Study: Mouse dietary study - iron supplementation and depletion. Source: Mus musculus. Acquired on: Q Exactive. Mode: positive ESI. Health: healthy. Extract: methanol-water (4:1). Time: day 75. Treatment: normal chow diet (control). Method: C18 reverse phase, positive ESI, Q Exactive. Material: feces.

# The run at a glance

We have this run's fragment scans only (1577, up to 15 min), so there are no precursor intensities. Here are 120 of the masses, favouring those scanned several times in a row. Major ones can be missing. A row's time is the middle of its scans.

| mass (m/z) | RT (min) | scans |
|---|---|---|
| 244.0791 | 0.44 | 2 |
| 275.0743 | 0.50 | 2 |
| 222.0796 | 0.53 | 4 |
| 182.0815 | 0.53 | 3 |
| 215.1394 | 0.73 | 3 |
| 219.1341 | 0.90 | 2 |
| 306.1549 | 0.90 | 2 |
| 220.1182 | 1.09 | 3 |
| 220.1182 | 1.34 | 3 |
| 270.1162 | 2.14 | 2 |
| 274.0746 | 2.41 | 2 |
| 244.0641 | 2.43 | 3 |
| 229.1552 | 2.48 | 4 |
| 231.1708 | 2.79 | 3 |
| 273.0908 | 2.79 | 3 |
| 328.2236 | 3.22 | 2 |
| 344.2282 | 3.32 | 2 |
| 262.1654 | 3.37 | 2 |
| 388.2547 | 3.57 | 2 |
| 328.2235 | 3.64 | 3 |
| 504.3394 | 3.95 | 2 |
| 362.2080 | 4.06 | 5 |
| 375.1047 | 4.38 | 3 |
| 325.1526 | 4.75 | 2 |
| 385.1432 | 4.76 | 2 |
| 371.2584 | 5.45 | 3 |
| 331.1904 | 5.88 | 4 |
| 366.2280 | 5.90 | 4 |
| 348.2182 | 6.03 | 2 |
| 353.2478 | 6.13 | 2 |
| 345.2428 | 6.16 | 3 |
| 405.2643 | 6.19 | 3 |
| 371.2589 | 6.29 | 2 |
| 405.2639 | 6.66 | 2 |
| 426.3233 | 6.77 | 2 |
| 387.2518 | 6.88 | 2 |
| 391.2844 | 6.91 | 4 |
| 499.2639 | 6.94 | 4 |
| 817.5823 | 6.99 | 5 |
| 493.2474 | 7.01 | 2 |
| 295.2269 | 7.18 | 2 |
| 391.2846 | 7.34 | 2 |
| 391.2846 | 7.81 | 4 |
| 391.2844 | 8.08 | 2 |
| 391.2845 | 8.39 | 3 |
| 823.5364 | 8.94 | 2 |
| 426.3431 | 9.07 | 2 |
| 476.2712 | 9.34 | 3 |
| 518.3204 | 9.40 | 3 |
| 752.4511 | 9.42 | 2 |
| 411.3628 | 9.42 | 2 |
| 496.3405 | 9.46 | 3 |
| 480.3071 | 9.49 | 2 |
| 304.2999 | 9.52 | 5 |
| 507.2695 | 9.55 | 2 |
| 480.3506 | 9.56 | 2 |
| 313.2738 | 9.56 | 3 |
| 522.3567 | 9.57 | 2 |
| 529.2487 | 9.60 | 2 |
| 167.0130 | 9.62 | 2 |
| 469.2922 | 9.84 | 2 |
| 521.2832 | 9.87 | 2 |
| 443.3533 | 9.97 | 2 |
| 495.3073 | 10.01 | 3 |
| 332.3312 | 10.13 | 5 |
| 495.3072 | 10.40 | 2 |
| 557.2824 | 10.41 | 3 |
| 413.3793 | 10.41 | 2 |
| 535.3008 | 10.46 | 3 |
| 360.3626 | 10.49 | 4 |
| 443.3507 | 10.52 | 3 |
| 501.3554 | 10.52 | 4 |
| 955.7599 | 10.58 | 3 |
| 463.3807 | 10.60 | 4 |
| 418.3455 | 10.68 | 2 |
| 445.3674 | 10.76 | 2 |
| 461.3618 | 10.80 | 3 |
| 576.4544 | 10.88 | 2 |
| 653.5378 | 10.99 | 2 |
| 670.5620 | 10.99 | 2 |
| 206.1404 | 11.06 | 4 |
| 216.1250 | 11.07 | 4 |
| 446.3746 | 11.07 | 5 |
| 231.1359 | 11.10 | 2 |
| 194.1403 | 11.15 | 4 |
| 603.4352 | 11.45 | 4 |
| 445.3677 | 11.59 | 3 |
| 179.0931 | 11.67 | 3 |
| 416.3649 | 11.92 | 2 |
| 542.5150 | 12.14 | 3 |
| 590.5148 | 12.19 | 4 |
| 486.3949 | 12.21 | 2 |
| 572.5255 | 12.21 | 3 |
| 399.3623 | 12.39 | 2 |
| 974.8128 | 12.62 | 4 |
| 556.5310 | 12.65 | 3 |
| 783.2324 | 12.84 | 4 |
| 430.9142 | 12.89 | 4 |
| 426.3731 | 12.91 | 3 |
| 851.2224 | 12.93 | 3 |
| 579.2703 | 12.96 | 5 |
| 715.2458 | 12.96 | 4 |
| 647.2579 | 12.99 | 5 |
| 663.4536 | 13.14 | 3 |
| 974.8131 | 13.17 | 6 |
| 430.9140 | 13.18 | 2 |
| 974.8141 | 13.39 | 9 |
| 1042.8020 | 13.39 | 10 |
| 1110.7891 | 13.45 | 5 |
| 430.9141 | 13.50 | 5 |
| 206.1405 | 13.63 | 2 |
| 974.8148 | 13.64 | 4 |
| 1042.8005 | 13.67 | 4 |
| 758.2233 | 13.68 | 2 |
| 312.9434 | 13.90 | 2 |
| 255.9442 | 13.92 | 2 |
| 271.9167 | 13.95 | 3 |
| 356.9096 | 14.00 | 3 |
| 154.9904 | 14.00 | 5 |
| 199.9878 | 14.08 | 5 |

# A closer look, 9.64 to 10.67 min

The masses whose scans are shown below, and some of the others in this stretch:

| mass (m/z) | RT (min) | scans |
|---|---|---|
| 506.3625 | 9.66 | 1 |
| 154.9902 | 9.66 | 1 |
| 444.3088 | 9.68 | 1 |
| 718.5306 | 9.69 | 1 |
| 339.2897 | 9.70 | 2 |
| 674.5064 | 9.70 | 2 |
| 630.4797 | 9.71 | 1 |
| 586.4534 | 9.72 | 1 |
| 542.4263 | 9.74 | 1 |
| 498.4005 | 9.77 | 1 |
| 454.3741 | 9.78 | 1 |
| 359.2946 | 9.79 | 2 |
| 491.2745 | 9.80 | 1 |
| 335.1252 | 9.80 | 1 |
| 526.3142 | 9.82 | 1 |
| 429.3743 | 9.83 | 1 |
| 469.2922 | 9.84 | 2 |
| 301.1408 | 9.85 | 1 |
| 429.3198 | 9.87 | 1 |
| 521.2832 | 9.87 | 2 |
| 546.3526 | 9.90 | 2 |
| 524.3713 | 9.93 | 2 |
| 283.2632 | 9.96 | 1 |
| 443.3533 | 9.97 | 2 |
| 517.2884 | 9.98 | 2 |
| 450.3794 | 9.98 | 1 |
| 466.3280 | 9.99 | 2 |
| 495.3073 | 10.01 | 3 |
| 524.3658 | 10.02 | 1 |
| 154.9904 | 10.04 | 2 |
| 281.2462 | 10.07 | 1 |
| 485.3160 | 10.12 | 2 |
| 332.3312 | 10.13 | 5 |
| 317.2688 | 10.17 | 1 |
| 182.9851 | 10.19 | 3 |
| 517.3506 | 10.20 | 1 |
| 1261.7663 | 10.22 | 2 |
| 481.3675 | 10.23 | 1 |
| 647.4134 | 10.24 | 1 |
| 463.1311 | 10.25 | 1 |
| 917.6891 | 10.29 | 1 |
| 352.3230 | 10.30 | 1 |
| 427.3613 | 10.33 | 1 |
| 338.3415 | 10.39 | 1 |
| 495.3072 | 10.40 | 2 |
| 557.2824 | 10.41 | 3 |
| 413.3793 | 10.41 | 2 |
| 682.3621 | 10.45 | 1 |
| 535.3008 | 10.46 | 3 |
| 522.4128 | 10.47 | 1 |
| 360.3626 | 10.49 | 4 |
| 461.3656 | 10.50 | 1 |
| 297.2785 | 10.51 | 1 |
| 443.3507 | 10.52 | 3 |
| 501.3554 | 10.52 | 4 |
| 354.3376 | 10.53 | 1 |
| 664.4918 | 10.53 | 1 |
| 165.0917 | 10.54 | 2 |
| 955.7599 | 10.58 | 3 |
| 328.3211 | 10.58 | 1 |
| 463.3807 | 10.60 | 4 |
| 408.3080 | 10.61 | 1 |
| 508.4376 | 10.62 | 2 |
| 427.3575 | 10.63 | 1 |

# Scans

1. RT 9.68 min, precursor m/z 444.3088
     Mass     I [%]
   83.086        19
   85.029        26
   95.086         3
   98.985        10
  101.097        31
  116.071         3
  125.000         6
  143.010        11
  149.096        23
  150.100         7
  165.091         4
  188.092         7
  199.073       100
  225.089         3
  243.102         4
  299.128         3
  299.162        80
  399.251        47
Ion C20H47NO7P+, likely [M+NH4]+ of C20H43O7P; structure open.
Ranked candidates for C20H43O7P [M+NH4]+:
- CCCCCCOCCOP(=O)(OCCOCCCC)OCCOCCCC (in silico) 0.10
- other 0.90
Peaks:
- 83.086 C6H11+
- 85.029 C4H5O2+
- 98.985 H4O4P+
- 101.097 C6H13O+
- 125.000 C2H6O4P+
- 143.010 C2H8O5P+
- 149.096 C10H13O+
- 165.091 C10H13O2+
- 188.092 C8H14NO4+
- 199.073 C6H16O5P+
- 299.162 C12H28O6P+
- 399.251 C18H40O7P+ (loss of C2H7N)

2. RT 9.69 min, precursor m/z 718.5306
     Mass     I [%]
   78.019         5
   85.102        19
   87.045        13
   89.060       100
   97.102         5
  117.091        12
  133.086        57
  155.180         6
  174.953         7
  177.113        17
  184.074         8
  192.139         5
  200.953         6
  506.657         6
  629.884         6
[M+NH4]+ of C35H72O13; a weak lead is CCCCCCCCCCCOCCOCCOCCOCCOCCOCCOCCOCCOCCOCCOCCOCCO or something close to it. Likely class: Organooxygen compounds.
Peaks:
- 85.102 C6H13+
- 87.045 C4H7O2+
- 89.060 C4H9O2+
- 97.102 C7H13+
- 117.091 C6H13O2+
- 133.086 C6H13O3+
- 155.180 C11H23+
- 177.113 C8H17O4+
- 192.139 C12H18NO+

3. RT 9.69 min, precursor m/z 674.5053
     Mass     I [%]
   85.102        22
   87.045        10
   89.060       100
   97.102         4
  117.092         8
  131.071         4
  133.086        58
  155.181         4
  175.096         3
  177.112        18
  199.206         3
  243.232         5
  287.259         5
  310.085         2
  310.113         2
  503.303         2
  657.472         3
[M+NH4]+ of C33H68O12; a weak lead is CCCCCCCCCCCOCCOCCOCCOCCOCCOCCOCCOCCOCCOCCOCCO or something close to it. Likely class: Organooxygen compounds.
Peaks:
- 85.102 C6H13+
- 87.045 C4H7O2+
- 89.060 C4H9O2+
- 117.092 C6H13O2+
- 133.086 C6H13O3+
- 177.112 C8H17O4+
- 243.232 C15H31O2+
- 287.259 C17H35O3+

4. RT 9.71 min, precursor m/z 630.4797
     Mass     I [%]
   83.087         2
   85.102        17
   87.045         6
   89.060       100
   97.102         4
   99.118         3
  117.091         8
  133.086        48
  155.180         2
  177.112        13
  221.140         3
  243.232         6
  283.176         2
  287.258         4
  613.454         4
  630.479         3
[M+NH4]+ of C31H64O11; a weak lead is CCCCCCCCCCCOCCOCCOCCOCCOCCOCCOCCOCCOCCOCCO or something close to it. Likely class: Organooxygen compounds.
Peaks:
- 85.102 C6H13+
- 87.045 C4H7O2+
- 89.060 C4H9O2+
- 117.091 C6H13O2+
- 133.086 C6H13O3+
- 177.112 C8H17O4+
- 243.232 C15H31O2+
- 287.258 C17H35O3+
- 613.454 C31H65O11+ (loss of NH3)
- 630.479 precursor

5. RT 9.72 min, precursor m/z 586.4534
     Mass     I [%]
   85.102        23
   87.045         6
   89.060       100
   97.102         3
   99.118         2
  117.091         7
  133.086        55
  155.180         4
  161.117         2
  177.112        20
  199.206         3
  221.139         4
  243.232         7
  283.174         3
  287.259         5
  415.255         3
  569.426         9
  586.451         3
[M+NH4]+ of C29H60O10; a weak lead is CCCCCCCCCCCOCCOCCOCCOCCOCCOCCOCCOCCOCCO or something close to it.
Peaks:
- 85.102 C6H13+
- 87.045 C4H7O2+
- 89.060 C4H9O2+
- 117.091 C6H13O2+
- 133.086 C6H13O3+
- 155.180 C11H23+
- 177.112 C8H17O4+
- 221.139 C10H21O5+
- 243.232 C15H31O2+
- 287.259 C17H35O3+
- 569.426 C29H61O10+ (loss of NH3)
- 586.451 precursor

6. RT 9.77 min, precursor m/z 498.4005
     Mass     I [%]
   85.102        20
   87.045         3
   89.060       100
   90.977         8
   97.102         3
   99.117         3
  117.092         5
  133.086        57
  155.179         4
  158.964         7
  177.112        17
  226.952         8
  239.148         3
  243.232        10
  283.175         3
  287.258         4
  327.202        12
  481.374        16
[M+NH4]+ of C25H52O8; a weak lead is CCCCCCCCCCCOCCOCCOCCOCCOCCOCCOCCO or something close to it. Likely class: Organooxygen compounds.
Peaks:
- 85.102 C6H13+
- 89.060 C4H9O2+
- 117.092 C6H13O2+
- 133.086 C6H13O3+
- 177.112 C8H17O4+
- 243.232 C15H31O2+
- 327.202 C14H31O8+
- 481.374 C25H53O8+ (loss of NH3)

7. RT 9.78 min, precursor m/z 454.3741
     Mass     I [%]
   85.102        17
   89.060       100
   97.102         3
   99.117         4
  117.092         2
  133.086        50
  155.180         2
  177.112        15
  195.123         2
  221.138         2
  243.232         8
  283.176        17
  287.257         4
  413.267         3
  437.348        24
[M+NH4]+ of C23H48O7; a weak lead is CCCCCCCCCCCOCCOCCOCCOCCOCCOCCO or something close to it. Likely class: Organooxygen compounds.
Peaks:
- 85.102 C6H13+
- 89.060 C4H9O2+
- 99.117 C7H15+
- 133.086 C6H13O3+
- 177.112 C8H17O4+
- 243.232 C15H31O2+
- 283.176 C12H27O7+
- 437.348 C23H49O7+ (loss of NH3)

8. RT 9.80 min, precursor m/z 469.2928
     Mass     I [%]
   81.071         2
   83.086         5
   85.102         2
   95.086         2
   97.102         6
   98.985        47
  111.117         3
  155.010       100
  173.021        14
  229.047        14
[M+H]+ of LPG O-16:1, C22H45O8P.
Peaks:
- 83.086 C6H11+
- 97.102 C7H13+
- 98.985 H4O4P+
- 155.010 C3H8O5P+
- 173.021 C3H10O6P+
- 229.047 C6H14O7P+

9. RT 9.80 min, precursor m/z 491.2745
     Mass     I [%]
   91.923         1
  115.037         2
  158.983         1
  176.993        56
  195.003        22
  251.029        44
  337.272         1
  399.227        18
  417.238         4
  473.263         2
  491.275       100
Comes out with scan 8, and the two masses fit one molecule, C22H45O8P, as [M+H]+ there and [M+Na]+ here. Likely the lipid LPG O-16:1 (C22H45O8P, [M+Na]+).
Peaks:
- 115.037 C3H8NaO3+
- 176.993 C3H7NaO5P+
- 195.003 C3H9NaO6P+
- 251.029 C6H13NaO7P+
- 399.227 C19H37NaO5P+ (loss of C3H8O3)
- 417.238 C19H39NaO6P+ (loss of C3H6O2)
- 491.275 precursor

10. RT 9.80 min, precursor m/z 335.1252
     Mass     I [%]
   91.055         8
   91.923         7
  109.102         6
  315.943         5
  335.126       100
Ion formula probably C19H20NaO4+.
Ranked candidates for C19H20O4 [M+Na]+:
- Benzyl butyl phthalate, CCCCOC(=O)c1ccccc1C(=O)OCc1ccccc1 0.38
- other 0.62
Peaks:
- 91.055 C7H7+
- 109.102 C8H13+
- 335.126 precursor

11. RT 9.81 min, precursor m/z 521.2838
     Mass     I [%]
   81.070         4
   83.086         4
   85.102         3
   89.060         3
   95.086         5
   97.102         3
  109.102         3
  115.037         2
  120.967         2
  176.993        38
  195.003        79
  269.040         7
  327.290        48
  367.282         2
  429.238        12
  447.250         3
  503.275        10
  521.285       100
A weak lead: LPG 17:0, C23H47O9P, [M+Na]+. This ion alone may not settle the call.
Peaks:
- 81.070 C6H9+
- 83.086 C6H11+
- 95.086 C7H11+
- 176.993 C3H7NaO5P+
- 195.003 C3H9NaO6P+
- 327.290 C20H39O3+
- 429.238 C20H39NaO6P+ (loss of C3H8O3)
- 447.250 C20H41NaO7P+ (loss of C3H6O2)
- 503.275 C23H45NaO8P+ (loss of H2O)
- 521.285 precursor

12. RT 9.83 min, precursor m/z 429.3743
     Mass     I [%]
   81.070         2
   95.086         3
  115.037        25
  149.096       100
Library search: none. Formula candidates: C29H49O2+, score 0.46.

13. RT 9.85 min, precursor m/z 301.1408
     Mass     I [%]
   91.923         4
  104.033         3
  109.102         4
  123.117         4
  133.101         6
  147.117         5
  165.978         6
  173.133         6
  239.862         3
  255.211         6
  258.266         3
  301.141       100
Ion formula probably C16H22NaO4+.
Peaks:
- 109.102 C8H13+
- 123.117 C9H15+
- 133.101 C10H13+
- 147.117 C11H15+
- 173.133 C13H17+
- 301.141 precursor

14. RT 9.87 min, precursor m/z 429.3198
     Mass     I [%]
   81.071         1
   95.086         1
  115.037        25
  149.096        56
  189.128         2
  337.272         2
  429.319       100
Ion C22H46NaO6+, likely [M+Na]+ of C22H46O6; structure open.
Peaks:
- 115.037 C3H8NaO3+
- 149.096 C10H13O+
- 429.319 precursor

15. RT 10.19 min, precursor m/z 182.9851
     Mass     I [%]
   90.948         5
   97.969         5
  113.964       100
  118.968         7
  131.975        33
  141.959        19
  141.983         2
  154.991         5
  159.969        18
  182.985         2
Reads as inorganic or metal-containing ion.

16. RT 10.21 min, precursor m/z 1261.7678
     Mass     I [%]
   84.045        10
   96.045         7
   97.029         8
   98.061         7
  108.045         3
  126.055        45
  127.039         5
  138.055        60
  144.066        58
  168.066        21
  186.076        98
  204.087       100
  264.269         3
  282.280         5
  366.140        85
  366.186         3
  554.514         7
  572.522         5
Ion formula probably C60H113N2O25+. This ion alone may not settle the call.
Peaks:
- 84.045 C4H6NO+
- 96.045 C5H6NO+
- 97.029 C5H5O2+
- 98.061 C5H8NO+
- 126.055 C6H8NO2+
- 127.039 C6H7O3+
- 138.055 C7H8NO2+
- 144.066 C6H10NO3+
- 168.066 C8H10NO3+
- 186.076 C8H12NO4+
- 204.087 C8H14NO5+
- 282.280 C18H36NO+
- 366.140 C14H24NO10+

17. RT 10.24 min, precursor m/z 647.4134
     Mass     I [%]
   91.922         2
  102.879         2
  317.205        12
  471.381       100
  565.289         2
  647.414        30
Ion formula probably C35H60NaO9+.
Peaks:
- 471.381 C29H52NaO3+
- 647.414 precursor

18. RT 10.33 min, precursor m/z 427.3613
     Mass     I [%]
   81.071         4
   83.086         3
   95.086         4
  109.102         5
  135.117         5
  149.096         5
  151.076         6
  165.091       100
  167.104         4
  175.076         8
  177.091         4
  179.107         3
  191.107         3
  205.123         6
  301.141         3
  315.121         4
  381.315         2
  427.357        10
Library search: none. Formula candidates: C26H51O2S+, score 0.09. Low-mass fragments fit 109.102 C8H13+.

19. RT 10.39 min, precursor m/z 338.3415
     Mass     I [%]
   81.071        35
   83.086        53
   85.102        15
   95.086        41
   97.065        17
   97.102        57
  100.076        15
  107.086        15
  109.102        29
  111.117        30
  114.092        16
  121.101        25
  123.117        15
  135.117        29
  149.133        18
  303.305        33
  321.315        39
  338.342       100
Ion C22H44NO+, likely [M+H]+ of C22H43NO; structure open.
Peaks:
- 81.071 C6H9+
- 83.086 C6H11+
- 85.102 C6H13+
- 95.086 C7H11+
- 97.065 C6H9O+
- 97.102 C7H13+
- 100.076 C5H10NO+
- 107.086 C8H11+
- 109.102 C8H13+
- 111.117 C8H15+
- 114.092 C6H12NO+
- 121.101 C9H13+
- 123.117 C9H15+
- 135.117 C10H15+
- 149.133 C11H17+
- 303.305 C22H39+ (loss of H2O + NH3)
- 338.342 precursor

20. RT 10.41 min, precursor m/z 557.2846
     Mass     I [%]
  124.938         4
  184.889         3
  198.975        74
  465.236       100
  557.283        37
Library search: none. Formula candidates: C30H41N2O8+, score 0.23; C28H42N2NaO8+, score 0.16.

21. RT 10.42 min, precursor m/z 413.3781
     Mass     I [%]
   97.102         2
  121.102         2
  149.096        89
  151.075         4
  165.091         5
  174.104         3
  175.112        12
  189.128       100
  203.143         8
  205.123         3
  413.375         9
[M+H-H2O]+ of C29H50O2; a weak lead is alpha-Tocopherol, Cc1c(C)c2c(c(C)c1O)CCC(C)(CCCC(C)CCCC(C)CCCC(C)C)O2 or something close to it. Likely class: Prenol lipids.
Peaks:
- 149.096 C10H13O+
- 175.112 C12H15O+
- 189.128 C13H17O+
- 203.143 C14H19O+
- 413.375 precursor

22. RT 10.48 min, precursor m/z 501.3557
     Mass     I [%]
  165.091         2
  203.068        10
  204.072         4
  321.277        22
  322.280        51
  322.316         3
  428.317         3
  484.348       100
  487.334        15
Ion formula C29H50NaO5+; adduct and structure open. A better scan would help confirm this.

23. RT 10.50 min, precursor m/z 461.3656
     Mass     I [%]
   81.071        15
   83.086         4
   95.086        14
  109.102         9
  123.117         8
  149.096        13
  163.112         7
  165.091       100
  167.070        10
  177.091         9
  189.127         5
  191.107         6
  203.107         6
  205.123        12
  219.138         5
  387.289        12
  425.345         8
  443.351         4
[M+H]+ of C29H48O4; a weak lead is 13'-carboxy-alpha-tocopherol, Cc1c(C)c2c(c(C)c1O)CCC(C)(CCCC(C)CCCC(C)CCCC(C)C(=O)O)O2 or something close to it. Likely class: Prenol lipids.
Peaks:
- 81.071 C6H9+
- 83.086 C6H11+
- 95.086 C7H11+
- 109.102 C8H13+
- 123.117 C9H15+
- 149.096 C10H13O+
- 163.112 C11H15O+
- 165.091 C10H13O2+
- 167.070 C9H11O3+
- 177.091 C11H13O2+
- 189.127 C13H17O+
- 191.107 C12H15O2+
- 203.107 C13H15O2+
- 205.123 C13H17O2+
- 219.138 C14H19O2+
- 387.289 C25H39O3+ (loss of C4H10O)
- 425.345 C29H45O2+ (loss of 2 H2O)

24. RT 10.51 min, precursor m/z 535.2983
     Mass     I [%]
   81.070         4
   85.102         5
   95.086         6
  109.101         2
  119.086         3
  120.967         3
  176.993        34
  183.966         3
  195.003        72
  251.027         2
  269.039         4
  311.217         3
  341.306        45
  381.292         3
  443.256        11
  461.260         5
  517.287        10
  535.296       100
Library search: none. No confident formula. Low-mass fragments fit 95.086 C7H11+, 85.102 C6H13+, 81.070 C6H9+.

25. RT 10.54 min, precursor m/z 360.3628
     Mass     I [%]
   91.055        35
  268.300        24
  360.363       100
[M]+ of C25H46N; a weak lead is Cetalkonium, CCCCCCCCCCCCCCCC[N+](C)(C)Cc1ccccc1 or something close to it. Likely class: Benzene and substituted derivatives.
Peaks:
- 91.055 C7H7+
- 268.300 C18H38N+ (loss of C7H8)
- 360.363 precursor

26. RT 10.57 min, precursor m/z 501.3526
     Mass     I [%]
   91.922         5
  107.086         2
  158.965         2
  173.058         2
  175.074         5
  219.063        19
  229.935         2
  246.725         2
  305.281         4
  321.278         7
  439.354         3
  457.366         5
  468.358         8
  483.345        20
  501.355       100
Ion C29H50NaO5+, likely [M+Na]+ of C29H50O5; structure open.
Peaks:
- 107.086 C8H11+
- 173.058 C9H10NaO2+
- 175.074 C9H12NaO2+
- 219.063 C10H12NaO4+
- 305.281 C19H38NaO+
- 321.278 C19H38NaO2+
- 457.366 C28H50NaO3+ (loss of CO2)
- 483.345 C29H48NaO4+ (loss of H2O)
- 501.355 precursor

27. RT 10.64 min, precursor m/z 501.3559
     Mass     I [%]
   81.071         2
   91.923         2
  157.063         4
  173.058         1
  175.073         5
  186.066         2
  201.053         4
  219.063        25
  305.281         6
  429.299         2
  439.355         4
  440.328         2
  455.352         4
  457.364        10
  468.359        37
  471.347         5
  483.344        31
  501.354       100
Ion C29H50NaO5+, likely [M+Na]+ of C29H50O5; structure open.
Peaks:
- 81.071 C6H9+
- 157.063 C9H10NaO+
- 175.073 C9H12NaO2+
- 201.053 C10H10NaO3+
- 219.063 C10H12NaO4+
- 305.281 C19H38NaO+
- 429.299 C25H42NaO4+ (loss of C4H8O)
- 439.355 C28H48NaO2+ (loss of CH2O3)
- 455.352 C28H48NaO3+ (loss of CH2O2)
- 471.347 C28H48NaO4+ (loss of CH2O)
- 483.344 C29H48NaO4+ (loss of H2O)
- 501.354 precursor

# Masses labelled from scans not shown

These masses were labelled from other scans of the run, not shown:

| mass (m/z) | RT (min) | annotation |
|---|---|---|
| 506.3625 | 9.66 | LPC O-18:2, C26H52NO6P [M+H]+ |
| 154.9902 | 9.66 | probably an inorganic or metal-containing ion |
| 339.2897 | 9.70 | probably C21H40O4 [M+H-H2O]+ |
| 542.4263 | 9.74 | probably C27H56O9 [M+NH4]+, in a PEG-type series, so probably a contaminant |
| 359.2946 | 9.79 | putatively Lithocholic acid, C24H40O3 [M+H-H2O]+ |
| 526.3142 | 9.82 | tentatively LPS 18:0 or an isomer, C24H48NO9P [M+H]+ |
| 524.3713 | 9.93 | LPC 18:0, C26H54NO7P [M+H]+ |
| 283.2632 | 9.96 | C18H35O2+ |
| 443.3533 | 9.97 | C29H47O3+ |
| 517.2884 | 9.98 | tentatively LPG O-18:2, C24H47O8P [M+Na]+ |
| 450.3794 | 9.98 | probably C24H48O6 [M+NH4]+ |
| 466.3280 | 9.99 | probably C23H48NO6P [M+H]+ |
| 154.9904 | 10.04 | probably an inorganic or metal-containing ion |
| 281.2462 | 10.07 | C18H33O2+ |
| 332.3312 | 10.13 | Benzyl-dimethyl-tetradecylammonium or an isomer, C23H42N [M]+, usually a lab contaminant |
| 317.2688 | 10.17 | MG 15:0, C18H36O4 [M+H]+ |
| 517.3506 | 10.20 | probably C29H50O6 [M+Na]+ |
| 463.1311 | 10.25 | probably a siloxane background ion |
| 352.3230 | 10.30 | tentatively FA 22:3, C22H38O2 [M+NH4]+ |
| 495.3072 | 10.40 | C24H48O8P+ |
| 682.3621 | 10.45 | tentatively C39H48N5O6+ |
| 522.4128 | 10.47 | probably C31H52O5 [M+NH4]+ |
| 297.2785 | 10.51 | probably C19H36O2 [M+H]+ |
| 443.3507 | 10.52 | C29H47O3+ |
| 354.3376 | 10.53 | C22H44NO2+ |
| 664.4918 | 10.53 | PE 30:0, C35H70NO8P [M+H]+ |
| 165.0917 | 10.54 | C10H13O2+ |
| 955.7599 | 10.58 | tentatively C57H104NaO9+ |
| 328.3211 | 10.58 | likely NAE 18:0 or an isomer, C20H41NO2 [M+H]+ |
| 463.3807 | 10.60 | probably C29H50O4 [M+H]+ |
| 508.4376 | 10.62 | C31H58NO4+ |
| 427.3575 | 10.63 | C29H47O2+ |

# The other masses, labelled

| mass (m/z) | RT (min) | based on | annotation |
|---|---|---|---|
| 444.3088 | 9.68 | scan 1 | probably C20H43O7P [M+NH4]+ |
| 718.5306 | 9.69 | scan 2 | tentatively CCCCCCCCCCCOCCOCCOCCOCCOCCOCCOCCOCCOCCOCCOCCOCCO or an isomer, C35H72O13 [M+NH4]+, usually a lab contaminant |
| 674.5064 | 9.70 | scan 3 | tentatively CCCCCCCCCCCOCCOCCOCCOCCOCCOCCOCCOCCOCCOCCOCCO or an isomer, C33H68O12 [M+NH4]+, usually a lab contaminant |
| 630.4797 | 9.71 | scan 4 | tentatively CCCCCCCCCCCOCCOCCOCCOCCOCCOCCOCCOCCOCCOCCO or an isomer, C31H64O11 [M+NH4]+, usually a lab contaminant |
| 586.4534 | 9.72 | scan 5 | tentatively CCCCCCCCCCCOCCOCCOCCOCCOCCOCCOCCOCCOCCO or an isomer, C29H60O10 [M+NH4]+, usually a lab contaminant |
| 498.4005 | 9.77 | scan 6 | tentatively CCCCCCCCCCCOCCOCCOCCOCCOCCOCCOCCO or an isomer, C25H52O8 [M+NH4]+, usually a lab contaminant |
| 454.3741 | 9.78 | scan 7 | tentatively CCCCCCCCCCCOCCOCCOCCOCCOCCOCCO or an isomer, C23H48O7 [M+NH4]+, usually a lab contaminant |
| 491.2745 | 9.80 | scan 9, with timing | probably [M+Na]+ of the molecule that gives 469.2922 (LPG O-16:1) |
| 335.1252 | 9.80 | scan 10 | tentatively C19H20NaO4+ |
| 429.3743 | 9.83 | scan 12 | not assigned |
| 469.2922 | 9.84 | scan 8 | LPG O-16:1, C22H45O8P [M+H]+ |
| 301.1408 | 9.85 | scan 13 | tentatively C16H22NaO4+ |
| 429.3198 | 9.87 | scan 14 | probably C22H46O6 [M+Na]+ |
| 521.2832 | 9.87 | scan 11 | tentatively LPG 17:0, C23H47O9P [M+Na]+ |
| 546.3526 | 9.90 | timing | probably [M+Na]+ of the molecule that gives 524.3713 (LPC 18:0) |
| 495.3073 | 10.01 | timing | probably [M+H]+ of the molecule that gives 517.2884 (tentatively LPG O-18:2) |
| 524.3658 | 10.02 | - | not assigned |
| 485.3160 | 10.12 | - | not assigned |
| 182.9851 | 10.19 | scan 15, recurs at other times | probably an inorganic or metal-containing ion (perhaps background, or a peak's tail) |
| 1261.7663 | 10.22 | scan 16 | tentatively C60H113N2O25+ |
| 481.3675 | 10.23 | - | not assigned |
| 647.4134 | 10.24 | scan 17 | tentatively C35H60NaO9+ |
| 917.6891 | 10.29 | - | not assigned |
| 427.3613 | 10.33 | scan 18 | not assigned |
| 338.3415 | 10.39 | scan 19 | probably C22H43NO [M+H]+ |
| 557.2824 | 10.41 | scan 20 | not assigned |
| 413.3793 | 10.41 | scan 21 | tentatively alpha-Tocopherol or an isomer, C29H50O2 [M+H-H2O]+ |
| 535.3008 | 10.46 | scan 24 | not assigned |
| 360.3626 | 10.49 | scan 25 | tentatively Cetalkonium or an isomer, C25H46N [M]+, usually a lab contaminant |
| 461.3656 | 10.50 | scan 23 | tentatively 13'-carboxy-alpha-tocopherol or an isomer, C29H48O4 [M+H]+ |
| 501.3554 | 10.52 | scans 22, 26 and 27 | probably C29H50O5 [M+Na]+ |
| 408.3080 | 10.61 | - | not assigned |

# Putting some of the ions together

- At 9.84 min, 2 masses probably come from one molecule, LPG O-16:1 (C22H45O8P): 469.2922 [M+H]+ and 491.2745 [M+Na]+.
- At 9.93 min, 2 masses probably come from one molecule, LPC 18:0 (C26H54NO7P): 524.3713 [M+H]+ and 546.3526 [M+Na]+.
- At 9.98 min, 2 masses probably come from one molecule, tentatively LPG O-18:2 (C24H47O8P): 517.2884 [M+Na]+ and 495.3073 [M+H]+.